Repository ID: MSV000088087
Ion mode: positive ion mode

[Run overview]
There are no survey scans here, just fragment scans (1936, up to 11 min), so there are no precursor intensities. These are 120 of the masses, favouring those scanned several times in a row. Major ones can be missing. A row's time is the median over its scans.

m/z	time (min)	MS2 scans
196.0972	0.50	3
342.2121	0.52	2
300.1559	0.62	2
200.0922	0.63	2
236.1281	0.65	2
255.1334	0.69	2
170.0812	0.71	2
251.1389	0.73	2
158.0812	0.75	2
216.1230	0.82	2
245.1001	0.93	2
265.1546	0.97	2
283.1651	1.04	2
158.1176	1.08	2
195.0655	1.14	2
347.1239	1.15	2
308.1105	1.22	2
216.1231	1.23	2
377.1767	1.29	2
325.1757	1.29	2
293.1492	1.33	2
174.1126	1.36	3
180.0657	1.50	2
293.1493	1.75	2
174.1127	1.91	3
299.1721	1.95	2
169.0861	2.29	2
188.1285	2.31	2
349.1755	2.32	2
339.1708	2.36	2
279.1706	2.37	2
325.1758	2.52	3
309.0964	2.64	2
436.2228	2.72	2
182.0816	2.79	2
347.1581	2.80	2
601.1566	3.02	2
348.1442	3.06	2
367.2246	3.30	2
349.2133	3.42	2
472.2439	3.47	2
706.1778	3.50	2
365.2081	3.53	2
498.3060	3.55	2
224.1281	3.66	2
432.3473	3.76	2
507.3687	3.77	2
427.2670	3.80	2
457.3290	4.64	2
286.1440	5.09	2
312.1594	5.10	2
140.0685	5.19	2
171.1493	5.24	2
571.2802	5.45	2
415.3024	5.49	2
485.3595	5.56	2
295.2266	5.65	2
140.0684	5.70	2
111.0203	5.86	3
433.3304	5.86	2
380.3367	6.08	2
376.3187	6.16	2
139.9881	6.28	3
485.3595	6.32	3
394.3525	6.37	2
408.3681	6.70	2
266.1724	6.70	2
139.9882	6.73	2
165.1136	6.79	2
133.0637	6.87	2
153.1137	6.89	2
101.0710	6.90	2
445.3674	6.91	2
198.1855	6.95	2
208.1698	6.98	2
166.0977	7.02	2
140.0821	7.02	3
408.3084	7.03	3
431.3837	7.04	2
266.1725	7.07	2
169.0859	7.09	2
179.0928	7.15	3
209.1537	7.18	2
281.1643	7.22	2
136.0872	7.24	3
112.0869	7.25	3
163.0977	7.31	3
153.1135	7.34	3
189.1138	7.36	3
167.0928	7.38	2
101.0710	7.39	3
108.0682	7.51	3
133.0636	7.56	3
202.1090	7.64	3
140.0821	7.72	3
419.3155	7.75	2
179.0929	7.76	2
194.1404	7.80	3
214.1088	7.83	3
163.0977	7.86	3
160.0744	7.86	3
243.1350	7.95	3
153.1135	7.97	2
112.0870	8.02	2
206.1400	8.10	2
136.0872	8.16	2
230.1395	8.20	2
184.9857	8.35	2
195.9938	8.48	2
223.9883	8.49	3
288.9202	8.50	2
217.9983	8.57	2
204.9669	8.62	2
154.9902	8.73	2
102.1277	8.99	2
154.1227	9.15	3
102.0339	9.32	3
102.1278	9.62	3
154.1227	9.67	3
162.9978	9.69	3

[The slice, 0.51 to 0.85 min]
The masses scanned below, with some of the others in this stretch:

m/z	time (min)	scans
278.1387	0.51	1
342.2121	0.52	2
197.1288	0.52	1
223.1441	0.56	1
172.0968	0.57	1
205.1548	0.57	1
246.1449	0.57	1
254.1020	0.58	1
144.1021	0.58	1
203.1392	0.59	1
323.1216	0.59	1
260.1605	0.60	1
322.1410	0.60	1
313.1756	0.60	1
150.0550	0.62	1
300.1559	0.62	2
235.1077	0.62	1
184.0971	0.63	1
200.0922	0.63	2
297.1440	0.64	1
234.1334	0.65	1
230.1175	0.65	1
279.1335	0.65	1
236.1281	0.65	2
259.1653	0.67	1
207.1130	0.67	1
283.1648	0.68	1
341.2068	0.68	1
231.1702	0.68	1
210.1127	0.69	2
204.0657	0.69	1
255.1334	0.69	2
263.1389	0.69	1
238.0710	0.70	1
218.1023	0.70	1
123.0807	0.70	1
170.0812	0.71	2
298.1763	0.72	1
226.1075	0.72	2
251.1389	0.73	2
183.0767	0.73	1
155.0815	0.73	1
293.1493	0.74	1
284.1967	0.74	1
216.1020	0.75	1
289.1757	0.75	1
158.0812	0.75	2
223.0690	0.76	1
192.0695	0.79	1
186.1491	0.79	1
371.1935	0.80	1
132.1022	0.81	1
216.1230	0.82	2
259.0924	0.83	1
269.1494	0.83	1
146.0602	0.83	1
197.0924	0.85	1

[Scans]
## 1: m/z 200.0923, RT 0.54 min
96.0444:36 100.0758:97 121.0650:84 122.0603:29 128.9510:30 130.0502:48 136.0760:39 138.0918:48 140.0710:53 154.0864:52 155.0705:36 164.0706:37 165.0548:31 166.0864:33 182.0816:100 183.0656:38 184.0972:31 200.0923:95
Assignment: Composition C9H14NO4+; not identified further.
Peak assignments: 96.0444: C5H6NO+; 100.0758: C5H10NO+; 121.0650: C8H9O+ (CH5NO3 lost); 122.0603: C7H8NO+ (C2H6O3 lost); 130.0502: C5H8NO3+ (C4H6O lost); 136.0760: C8H10NO+ (CH2O2 + H2O lost); 138.0918: C8H12NO+ (CH2O3 lost); 140.0710: C7H10NO2+ (C2H4O2 lost); 154.0864: C8H12NO2+ (CH2O2 lost); 155.0705: C8H11O3+ (CH3NO lost); 164.0706: C9H10NO2+ (2 H2O lost); 165.0548: C9H9O3+ (H2O + NH3 lost); 182.0816: C9H12NO3+ (H2O lost); 183.0656: C9H11O4+ (NH3 lost); 200.0923: C9H14NO4+ (precursor)

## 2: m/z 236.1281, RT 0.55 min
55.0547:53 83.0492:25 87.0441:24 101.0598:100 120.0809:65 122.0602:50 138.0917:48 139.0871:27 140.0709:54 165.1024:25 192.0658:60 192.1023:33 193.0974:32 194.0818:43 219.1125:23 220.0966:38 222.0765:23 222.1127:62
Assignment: Composition C13H18NO3+; not identified further.
Peak assignments: 55.0547: C4H7+; 83.0492: C5H7O+; 87.0441: C4H7O2+; 101.0598: C5H9O2+; 120.0809: C8H10N+; 122.0602: C7H8NO+; 138.0917: C8H12NO+ (C5H6O2 lost); 140.0709: C7H10NO2+ (C6H8O lost); 192.0658: C10H10NO3+ (C3H8 lost); 192.1023: C11H14NO2+ (C2H4O lost); 194.0818: C10H12NO3+ (C3H6 lost); 220.0966: C12H14NO3+ (CH4 lost); 222.1127: C12H16NO3+ (CH2 lost)

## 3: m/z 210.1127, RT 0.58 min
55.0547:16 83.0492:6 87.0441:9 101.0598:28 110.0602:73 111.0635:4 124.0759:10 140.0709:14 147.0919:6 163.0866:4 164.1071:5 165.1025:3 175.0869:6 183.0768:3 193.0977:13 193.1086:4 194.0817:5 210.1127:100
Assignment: Composition C11H16NO3+; not identified further.
Peak assignments: 55.0547: C4H7+; 83.0492: C5H7O+; 87.0441: C4H7O2+; 101.0598: C5H9O2+; 110.0602: C6H8NO+; 124.0759: C7H10NO+ (C4H6O2 lost); 140.0709: C7H10NO2+ (C4H6O lost); 164.1071: C10H14NO+ (CH2O2 lost); 194.0817: C10H12NO3+ (CH4 lost); 210.1127: C11H16NO3+ (precursor)

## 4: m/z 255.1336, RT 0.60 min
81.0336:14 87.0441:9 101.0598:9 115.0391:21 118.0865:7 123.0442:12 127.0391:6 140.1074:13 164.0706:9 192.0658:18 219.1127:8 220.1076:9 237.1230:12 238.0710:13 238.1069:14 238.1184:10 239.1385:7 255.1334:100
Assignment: Ion formula probably C12H19N2O4+.
Peak assignments: 81.0336: C5H5O+; 87.0441: C4H7O2+; 101.0598: C5H9O2+; 115.0391: C5H7O3+; 118.0865: C5H12NO2+; 123.0442: C7H7O2+; 127.0391: C6H7O3+; 140.1074: C8H14NO+; 164.0706: C9H10NO2+ (C3H9NO2 lost); 192.0658: C10H10NO3+; 219.1127: C12H15N2O2+ (2 H2O lost); 237.1230: C12H17N2O3+ (H2O lost); 238.1069: C12H16NO4+ (NH3 lost); 255.1334: C12H19N2O4+ (precursor)

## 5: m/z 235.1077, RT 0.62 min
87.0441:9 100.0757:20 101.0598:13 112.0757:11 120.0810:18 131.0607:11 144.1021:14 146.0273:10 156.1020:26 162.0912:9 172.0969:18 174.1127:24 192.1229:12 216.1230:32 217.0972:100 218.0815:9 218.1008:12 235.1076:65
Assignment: Composition C12H15N2O3+; not identified further. This scan alone may not settle the call.
Peak assignments: 87.0441: C4H7O2+; 100.0757: C5H10NO+; 101.0598: C5H9O2+; 112.0757: C6H10NO+; 120.0810: C8H10N+; 131.0607: C8H7N2+; 162.0912: C10H12NO+ (C2H3NO2 lost); 217.0972: C12H13N2O2+ (H2O lost); 218.0815: C12H12NO3+ (NH3 lost); 235.1076: C12H15N2O3+ (precursor)

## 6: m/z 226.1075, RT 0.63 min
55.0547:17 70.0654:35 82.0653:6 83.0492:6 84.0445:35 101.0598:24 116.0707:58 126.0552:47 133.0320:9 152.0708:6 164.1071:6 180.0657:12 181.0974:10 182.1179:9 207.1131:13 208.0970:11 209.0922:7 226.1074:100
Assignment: Composition C11H16NO4+; not identified further.
Peak assignments: 55.0547: C4H7+; 70.0654: C4H8N+; 82.0653: C5H8N+; 83.0492: C5H7O+; 84.0445: C4H6NO+; 101.0598: C5H9O2+; 116.0707: C5H10NO2+; 126.0552: C6H8NO2+; 152.0708: C8H10NO2+ (C3H6O2 lost); 164.1071: C10H14NO+ (CH2O3 lost); 180.0657: C9H10NO3+ (C2H6O lost); 182.1179: C10H16NO2+ (CO2 lost); 208.0970: C11H14NO3+ (H2O lost); 226.1074: C11H16NO4+ (precursor)

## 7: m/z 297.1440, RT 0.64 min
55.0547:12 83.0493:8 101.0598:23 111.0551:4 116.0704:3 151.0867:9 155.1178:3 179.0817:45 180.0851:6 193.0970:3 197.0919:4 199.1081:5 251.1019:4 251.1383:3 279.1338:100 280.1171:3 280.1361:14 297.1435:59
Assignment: Ion C14H21N2O5+, likely [M+H]+ of C14H20N2O5; structure open. This scan alone may not settle the call.
Peak assignments: 55.0547: C4H7+; 83.0493: C5H7O+; 101.0598: C5H9O2+; 151.0867: C8H11N2O+; 179.0817: C9H11N2O2+; 199.1081: C9H15N2O3+ (C5H6O2 lost); 279.1338: C14H19N2O4+ (H2O lost); 297.1435: C14H21N2O5+ (precursor)

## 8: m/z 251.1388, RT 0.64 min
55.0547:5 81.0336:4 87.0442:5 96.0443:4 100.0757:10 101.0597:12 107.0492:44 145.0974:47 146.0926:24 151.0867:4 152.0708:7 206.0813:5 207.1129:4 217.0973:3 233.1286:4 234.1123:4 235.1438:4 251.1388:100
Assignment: Ion formula probably C13H19N2O3+.
Peak assignments: 55.0547: C4H7+; 81.0336: C5H5O+; 87.0442: C4H7O2+; 96.0443: C5H6NO+; 100.0757: C5H10NO+; 101.0597: C5H9O2+; 107.0492: C7H7O+; 145.0974: C6H13N2O2+; 151.0867: C8H11N2O+; 152.0708: C8H10NO2+ (C5H9NO lost); 206.0813: C11H12NO3+ (C2H7N lost); 207.1129: C11H15N2O2+ (C2H4O lost); 217.0973: C12H13N2O2+; 233.1286: C13H17N2O2+ (H2O lost); 234.1123: C13H16NO3+ (NH3 lost); 251.1388: C13H19N2O3+ (precursor)

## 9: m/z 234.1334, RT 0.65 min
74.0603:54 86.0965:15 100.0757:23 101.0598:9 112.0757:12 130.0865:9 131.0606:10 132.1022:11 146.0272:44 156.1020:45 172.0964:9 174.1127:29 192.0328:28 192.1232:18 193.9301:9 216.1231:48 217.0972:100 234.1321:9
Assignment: Ion C10H20NO5+, likely [M+H]+ of C10H19NO5; structure open.
Peak assignments: 74.0603: C3H8NO+; 86.0965: C5H12N+; 100.0757: C5H10NO+; 101.0598: C5H9O2+; 112.0757: C6H10NO+; 130.0865: C6H12NO2+; 132.1022: C6H14NO2+; 156.1020: C8H14NO2+ (C2H6O3 lost); 172.0964: C8H14NO3+ (C2H6O2 lost); 174.1127: C8H16NO3+ (C2H4O2 lost); 192.1232: C8H18NO4+ (C2H2O lost); 216.1231: C10H18NO4+ (H2O lost); 234.1321: C10H20NO5+ (precursor)

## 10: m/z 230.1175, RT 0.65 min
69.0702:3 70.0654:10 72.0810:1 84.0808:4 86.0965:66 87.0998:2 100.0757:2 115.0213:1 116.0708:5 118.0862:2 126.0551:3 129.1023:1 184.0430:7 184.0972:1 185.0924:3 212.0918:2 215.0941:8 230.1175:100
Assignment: Composition C14H16NO2+; not identified further.

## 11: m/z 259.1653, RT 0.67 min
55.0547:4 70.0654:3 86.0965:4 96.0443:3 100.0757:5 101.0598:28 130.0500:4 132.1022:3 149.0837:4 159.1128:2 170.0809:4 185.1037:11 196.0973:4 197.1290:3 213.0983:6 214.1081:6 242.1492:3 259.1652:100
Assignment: Ion formula probably C12H23N2O4+.
Peak assignments: 55.0547: C4H7+; 70.0654: C4H8N+; 86.0965: C5H12N+; 96.0443: C5H6NO+; 100.0757: C5H10NO+; 101.0598: C5H9O2+; 130.0500: C5H8NO3+; 132.1022: C6H14NO2+; 149.0837: C9H11NO+•; 159.1128: C7H15N2O2+; 170.0809: C8H12NO3+ (C4H11NO lost); 196.0973: C10H14NO3+; 197.1290: C10H17N2O2+ (C2H6O2 lost); 214.1081: C10H16NO4+ (C2H7N lost); 259.1652: C12H23N2O4+ (precursor)

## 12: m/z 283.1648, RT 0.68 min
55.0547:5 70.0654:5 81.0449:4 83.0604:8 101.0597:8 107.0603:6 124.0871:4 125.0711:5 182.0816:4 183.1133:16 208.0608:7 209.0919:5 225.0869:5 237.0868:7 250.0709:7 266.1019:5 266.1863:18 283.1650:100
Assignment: Ion formula probably C14H23N2O4+. Another ion of the same compound would help confirm this.
Peak assignments: 55.0547: C4H7+; 70.0654: C4H8N+; 81.0449: C4H5N2+; 83.0604: C4H7N2+; 101.0597: C5H9O2+; 107.0603: C6H7N2+; 125.0711: C6H9N2O+; 182.0816: C9H12NO3+; 183.1133: C9H15N2O2+; 209.0919: C10H13N2O3+ (C4H10O lost); 225.0869: C10H13N2O4+ (C4H10 lost); 283.1650: C14H23N2O4+ (precursor)

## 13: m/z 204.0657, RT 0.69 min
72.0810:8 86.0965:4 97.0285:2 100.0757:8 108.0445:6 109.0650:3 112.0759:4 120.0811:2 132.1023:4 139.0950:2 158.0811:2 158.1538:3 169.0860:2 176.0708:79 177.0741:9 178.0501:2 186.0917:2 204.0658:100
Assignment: Ion formula probably C11H10NO3+.
Peak assignments: 108.0445: C6H6NO+ (C5H4O2 lost); 176.0708: C10H10NO2+ (CO lost); 204.0658: C11H10NO3+ (precursor)

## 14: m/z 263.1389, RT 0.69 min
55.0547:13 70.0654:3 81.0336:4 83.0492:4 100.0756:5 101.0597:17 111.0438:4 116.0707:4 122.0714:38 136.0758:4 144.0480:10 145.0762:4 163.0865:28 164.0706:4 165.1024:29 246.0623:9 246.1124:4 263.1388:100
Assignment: Composition C14H19N2O3+; not identified further. This scan alone may not settle the call.
Peak assignments: 55.0547: C4H7+; 70.0654: C4H8N+; 81.0336: C5H5O+; 83.0492: C5H7O+; 100.0756: C5H10NO+; 101.0597: C5H9O2+; 111.0438: C6H7O2+; 116.0707: C5H10NO2+; 136.0758: C8H10NO+; 145.0762: C9H9N2+; 163.0865: C9H11N2O+; 164.0706: C9H10NO2+ (C5H9NO lost); 165.1024: C9H13N2O+ (C5H6O2 lost); 246.1124: C14H16NO3+ (NH3 lost); 263.1388: C14H19N2O3+ (precursor)

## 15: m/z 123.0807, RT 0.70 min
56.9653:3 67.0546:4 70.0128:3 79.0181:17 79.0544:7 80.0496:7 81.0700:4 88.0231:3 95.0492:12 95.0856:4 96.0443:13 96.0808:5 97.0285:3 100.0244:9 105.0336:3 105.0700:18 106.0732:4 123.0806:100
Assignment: Ion C8H11O+, likely [M+H]+ of C8H10O; structure open.

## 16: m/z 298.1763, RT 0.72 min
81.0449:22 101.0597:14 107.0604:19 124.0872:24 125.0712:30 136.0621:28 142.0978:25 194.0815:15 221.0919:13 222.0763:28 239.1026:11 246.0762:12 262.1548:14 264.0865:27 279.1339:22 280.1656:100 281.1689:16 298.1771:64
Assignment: Ion C14H24N3O4+, likely [M+H]+ of C14H23N3O4; structure open.
Peak assignments: 81.0449: C4H5N2+; 101.0597: C5H9O2+; 107.0604: C6H7N2+; 124.0872: C6H10N3+; 125.0712: C6H9N2O+; 142.0978: C6H12N3O+; 194.0815: C10H12NO3+; 221.0919: C11H13N2O3+; 239.1026: C11H15N2O4+ (C3H9N lost); 262.1548: C14H20N3O2+ (2 H2O lost); 280.1656: C14H22N3O3+ (H2O lost); 298.1771: C14H24N3O4+ (precursor)
Candidates for C14H23N3O4 [M+H]+, with the chance of each: O=C(O)CCCCCCC(=O)NC(CO)Cc1cnc[nH]1 (in silico) 18%; something else 82%

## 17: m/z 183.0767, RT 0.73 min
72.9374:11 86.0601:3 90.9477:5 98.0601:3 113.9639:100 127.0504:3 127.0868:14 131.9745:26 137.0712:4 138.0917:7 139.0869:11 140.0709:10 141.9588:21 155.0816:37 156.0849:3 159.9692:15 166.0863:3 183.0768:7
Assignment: Ion formula probably C8H11N2O3+. Another ion of the same compound would help confirm this. Much of the strong signal is not assigned to this ion.

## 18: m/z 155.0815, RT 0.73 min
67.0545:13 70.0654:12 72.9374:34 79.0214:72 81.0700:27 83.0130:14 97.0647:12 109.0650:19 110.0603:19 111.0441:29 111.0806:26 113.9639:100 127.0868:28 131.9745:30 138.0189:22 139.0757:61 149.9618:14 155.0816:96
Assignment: Ion C7H11N2O2+, likely [M+H]+ of C7H10N2O2; structure open.

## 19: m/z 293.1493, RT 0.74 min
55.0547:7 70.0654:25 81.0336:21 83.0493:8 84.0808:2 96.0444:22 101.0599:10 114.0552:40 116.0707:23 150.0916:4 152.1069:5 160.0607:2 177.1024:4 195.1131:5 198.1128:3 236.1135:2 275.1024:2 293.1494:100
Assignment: C15H21N2O4+ fits the precursor's mass; [M+H]+ of C15H20N2O4. Structure not assigned.
Peak assignments: 55.0547: C4H7+; 70.0654: C4H8N+; 81.0336: C5H5O+; 83.0493: C5H7O+; 84.0808: C5H10N+; 96.0444: C5H6NO+; 101.0599: C5H9O2+; 114.0552: C5H8NO2+; 116.0707: C5H10NO2+; 150.0916: C9H12NO+; 152.1069: C9H14NO+; 160.0607: C6H10NO4+; 177.1024: C10H13N2O+; 195.1131: C10H15N2O2+ (C5H6O2 lost); 198.1128: C10H16NO3+ (C5H5NO lost); 293.1494: C15H21N2O4+ (precursor)

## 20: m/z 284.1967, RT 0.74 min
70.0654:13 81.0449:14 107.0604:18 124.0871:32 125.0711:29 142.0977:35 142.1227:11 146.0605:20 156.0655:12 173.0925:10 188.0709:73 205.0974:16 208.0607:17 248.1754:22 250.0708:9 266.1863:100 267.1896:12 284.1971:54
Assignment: Ion C14H26N3O3+, likely [M+H]+ of C14H25N3O3; structure open.
Peak assignments: 70.0654: C4H8N+; 81.0449: C4H5N2+; 107.0604: C6H7N2+; 124.0871: C6H10N3+; 125.0711: C6H9N2O+; 142.0977: C6H12N3O+; 142.1227: C8H16NO+; 146.0605: C9H8NO+; 156.0655: C7H10NO3+; 173.0925: C7H13N2O3+; 248.1754: C14H22N3O+ (2 H2O lost); 266.1863: C14H24N3O2+ (H2O lost); 284.1971: C14H26N3O3+ (precursor)

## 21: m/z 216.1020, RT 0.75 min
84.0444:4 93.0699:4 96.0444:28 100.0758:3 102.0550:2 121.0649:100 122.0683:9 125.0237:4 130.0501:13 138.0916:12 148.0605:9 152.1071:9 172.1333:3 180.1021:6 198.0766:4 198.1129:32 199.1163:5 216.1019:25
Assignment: Ion formula probably C13H14NO2+.
Peak assignments: 96.0444: C5H6NO+; 121.0649: C8H9O+ (C5H5NO lost); 216.1019: C13H14NO2+ (precursor)

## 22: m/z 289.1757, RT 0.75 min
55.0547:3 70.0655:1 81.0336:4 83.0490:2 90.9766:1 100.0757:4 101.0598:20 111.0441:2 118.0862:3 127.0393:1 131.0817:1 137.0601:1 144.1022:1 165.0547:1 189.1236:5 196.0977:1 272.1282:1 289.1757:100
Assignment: Composition C13H25N2O5+; not identified further.
Peak assignments: 55.0547: C4H7+; 70.0655: C4H8N+; 81.0336: C5H5O+; 83.0490: C5H7O+; 100.0757: C5H10NO+; 101.0598: C5H9O2+; 111.0441: C6H7O2+; 118.0862: C5H12NO2+; 127.0393: C6H7O3+; 131.0817: C5H11N2O2+; 137.0601: C8H9O2+; 144.1022: C7H14NO2+; 189.1236: C8H17N2O3+; 196.0977: C10H14NO3+; 289.1757: C13H25N2O5+ (precursor)

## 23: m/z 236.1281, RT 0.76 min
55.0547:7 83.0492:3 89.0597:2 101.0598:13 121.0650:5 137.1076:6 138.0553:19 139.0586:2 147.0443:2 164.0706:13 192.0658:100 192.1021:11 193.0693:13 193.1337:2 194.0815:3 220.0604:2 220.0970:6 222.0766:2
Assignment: Composition C13H18NO3+; not identified further.
Peak assignments: 55.0547: C4H7+; 101.0598: C5H9O2+; 121.0650: C8H9O+; 138.0553: C7H8NO2+ (C6H10O lost); 164.0706: C9H10NO2+ (C4H8O lost); 192.0658: C10H10NO3+ (C3H8 lost); 192.1021: C11H14NO2+ (C2H4O lost); 220.0970: C12H14NO3+ (CH4 lost)

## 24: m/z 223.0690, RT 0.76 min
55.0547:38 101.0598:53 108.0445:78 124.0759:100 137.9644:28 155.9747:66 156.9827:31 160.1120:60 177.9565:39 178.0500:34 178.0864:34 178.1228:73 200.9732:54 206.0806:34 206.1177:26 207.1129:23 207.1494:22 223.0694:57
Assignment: Composition C8H12N2NaO4+; not identified further. Another ion of the same compound would help confirm this.

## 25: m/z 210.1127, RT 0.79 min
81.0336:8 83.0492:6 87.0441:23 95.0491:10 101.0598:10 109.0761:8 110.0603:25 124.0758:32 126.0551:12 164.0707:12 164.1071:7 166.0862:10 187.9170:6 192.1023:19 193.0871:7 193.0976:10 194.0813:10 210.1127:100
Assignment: Composition C11H16NO3+; not identified further.
Peak assignments: 81.0336: C5H5O+; 83.0492: C5H7O+; 87.0441: C4H7O2+; 95.0491: C6H7O+; 101.0598: C5H9O2+; 110.0603: C6H8NO+; 124.0758: C7H10NO+ (C4H6O2 lost); 126.0551: C6H8NO2+ (C5H8O lost); 164.0707: C9H10NO2+ (C2H6O lost); 164.1071: C10H14NO+ (CH2O2 lost); 166.0862: C9H12NO2+ (C2H4O lost); 192.1023: C11H14NO2+ (H2O lost); 194.0813: C10H12NO3+ (CH4 lost); 210.1127: C11H16NO3+ (precursor)

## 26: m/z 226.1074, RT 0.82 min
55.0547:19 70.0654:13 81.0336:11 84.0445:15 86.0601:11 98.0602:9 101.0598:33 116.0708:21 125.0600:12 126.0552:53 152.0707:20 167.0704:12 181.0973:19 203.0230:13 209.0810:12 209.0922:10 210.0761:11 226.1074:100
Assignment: Ion C11H16NO4+, likely [M+H]+ of C11H15NO4; structure open.
Peak assignments: 55.0547: C4H7+; 70.0654: C4H8N+; 81.0336: C5H5O+; 84.0445: C4H6NO+; 86.0601: C4H8NO+; 98.0602: C5H8NO+; 101.0598: C5H9O2+; 116.0708: C5H10NO2+; 125.0600: C7H9O2+; 126.0552: C6H8NO2+; 152.0707: C8H10NO2+ (C3H6O2 lost); 167.0704: C9H11O3+ (C2H5NO lost); 209.0810: C11H13O4+ (NH3 lost); 210.0761: C10H12NO4+ (CH4 lost); 226.1074: C11H16NO4+ (precursor)

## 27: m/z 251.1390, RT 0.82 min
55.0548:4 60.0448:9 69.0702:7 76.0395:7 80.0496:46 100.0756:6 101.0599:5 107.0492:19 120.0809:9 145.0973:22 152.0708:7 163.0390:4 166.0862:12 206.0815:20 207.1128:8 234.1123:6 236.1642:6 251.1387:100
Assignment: Composition C13H19N2O3+; not identified further.
Peak assignments: 55.0548: C4H7+; 60.0448: C2H6NO+; 69.0702: C5H9+; 76.0395: C2H6NO2+; 80.0496: C5H6N+; 100.0756: C5H10NO+; 101.0599: C5H9O2+; 107.0492: C7H7O+; 120.0809: C8H10N+; 145.0973: C6H13N2O2+; 152.0708: C8H10NO2+ (C5H9NO lost); 163.0390: C9H7O3+ (C4H12N2 lost); 166.0862: C9H12NO2+ (C4H7NO lost); 206.0815: C11H12NO3+ (C2H7N lost); 207.1128: C11H15N2O2+ (C2H4O lost); 234.1123: C13H16NO3+ (NH3 lost); 251.1387: C13H19N2O3+ (precursor)

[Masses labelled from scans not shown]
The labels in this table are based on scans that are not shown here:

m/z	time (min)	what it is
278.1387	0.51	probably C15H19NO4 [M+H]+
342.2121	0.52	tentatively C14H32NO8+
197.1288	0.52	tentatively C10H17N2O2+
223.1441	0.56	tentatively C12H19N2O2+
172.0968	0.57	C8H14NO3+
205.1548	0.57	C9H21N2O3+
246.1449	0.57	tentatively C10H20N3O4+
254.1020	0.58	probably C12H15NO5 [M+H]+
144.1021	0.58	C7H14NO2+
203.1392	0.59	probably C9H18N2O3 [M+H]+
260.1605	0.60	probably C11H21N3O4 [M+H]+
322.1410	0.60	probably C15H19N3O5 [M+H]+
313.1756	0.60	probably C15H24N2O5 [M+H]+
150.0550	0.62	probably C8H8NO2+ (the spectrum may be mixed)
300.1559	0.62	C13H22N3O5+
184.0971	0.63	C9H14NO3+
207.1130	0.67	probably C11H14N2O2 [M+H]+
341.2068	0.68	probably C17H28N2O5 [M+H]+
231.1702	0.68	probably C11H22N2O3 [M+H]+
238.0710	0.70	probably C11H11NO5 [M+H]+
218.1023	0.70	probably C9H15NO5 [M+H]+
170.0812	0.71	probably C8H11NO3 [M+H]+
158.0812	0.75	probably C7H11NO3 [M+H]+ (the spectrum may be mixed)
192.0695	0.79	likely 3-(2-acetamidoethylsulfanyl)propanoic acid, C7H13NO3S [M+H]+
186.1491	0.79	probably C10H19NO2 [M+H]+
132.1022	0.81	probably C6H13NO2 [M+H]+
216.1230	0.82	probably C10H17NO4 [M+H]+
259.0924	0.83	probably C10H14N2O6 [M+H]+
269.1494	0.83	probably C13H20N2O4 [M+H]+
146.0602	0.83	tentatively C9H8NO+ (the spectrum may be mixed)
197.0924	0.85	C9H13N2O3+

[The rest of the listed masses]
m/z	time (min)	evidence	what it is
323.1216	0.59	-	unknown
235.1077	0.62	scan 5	probably C12H15N2O3+
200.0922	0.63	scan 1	C9H14NO4+
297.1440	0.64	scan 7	probably C14H20N2O5 [M+H]+
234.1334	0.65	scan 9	probably C10H19NO5 [M+H]+
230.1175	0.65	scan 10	probably C14H16NO2+
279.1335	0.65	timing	probably [M+H-H2O]+ of the molecule that gives 297.1440 (C14H20N2O5)
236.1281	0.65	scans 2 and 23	C13H18NO3+
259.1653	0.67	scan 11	tentatively C12H23N2O4+
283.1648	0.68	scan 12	tentatively C14H23N2O4+
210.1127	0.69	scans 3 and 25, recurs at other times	C11H16NO3+ (perhaps background, or a peak's tail)
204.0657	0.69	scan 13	tentatively C11H10NO3+
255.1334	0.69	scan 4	tentatively C12H19N2O4+
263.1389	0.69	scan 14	probably C14H19N2O3+
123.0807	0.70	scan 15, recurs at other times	probably C8H10O [M+H]+ (perhaps background, or a peak's tail)
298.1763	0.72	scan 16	probably C14H23N3O4 [M+H]+
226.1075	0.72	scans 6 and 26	probably C11H15NO4 [M+H]+
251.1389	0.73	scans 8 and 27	tentatively C13H19N2O3+
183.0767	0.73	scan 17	tentatively C8H11N2O3+ (the spectrum may be mixed)
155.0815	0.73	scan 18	probably C7H10N2O2 [M+H]+
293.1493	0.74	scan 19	probably C15H20N2O4 [M+H]+
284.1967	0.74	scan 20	probably C14H25N3O3 [M+H]+
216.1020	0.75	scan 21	tentatively C13H14NO2+
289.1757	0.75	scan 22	C13H25N2O5+
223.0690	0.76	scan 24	probably C8H12N2NaO4+
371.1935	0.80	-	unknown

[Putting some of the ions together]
- At 0.64 min, 2 masses probably come from one molecule, C14H20N2O5: 297.1440 [M+H]+ and 279.1335 [M+H-H2O]+.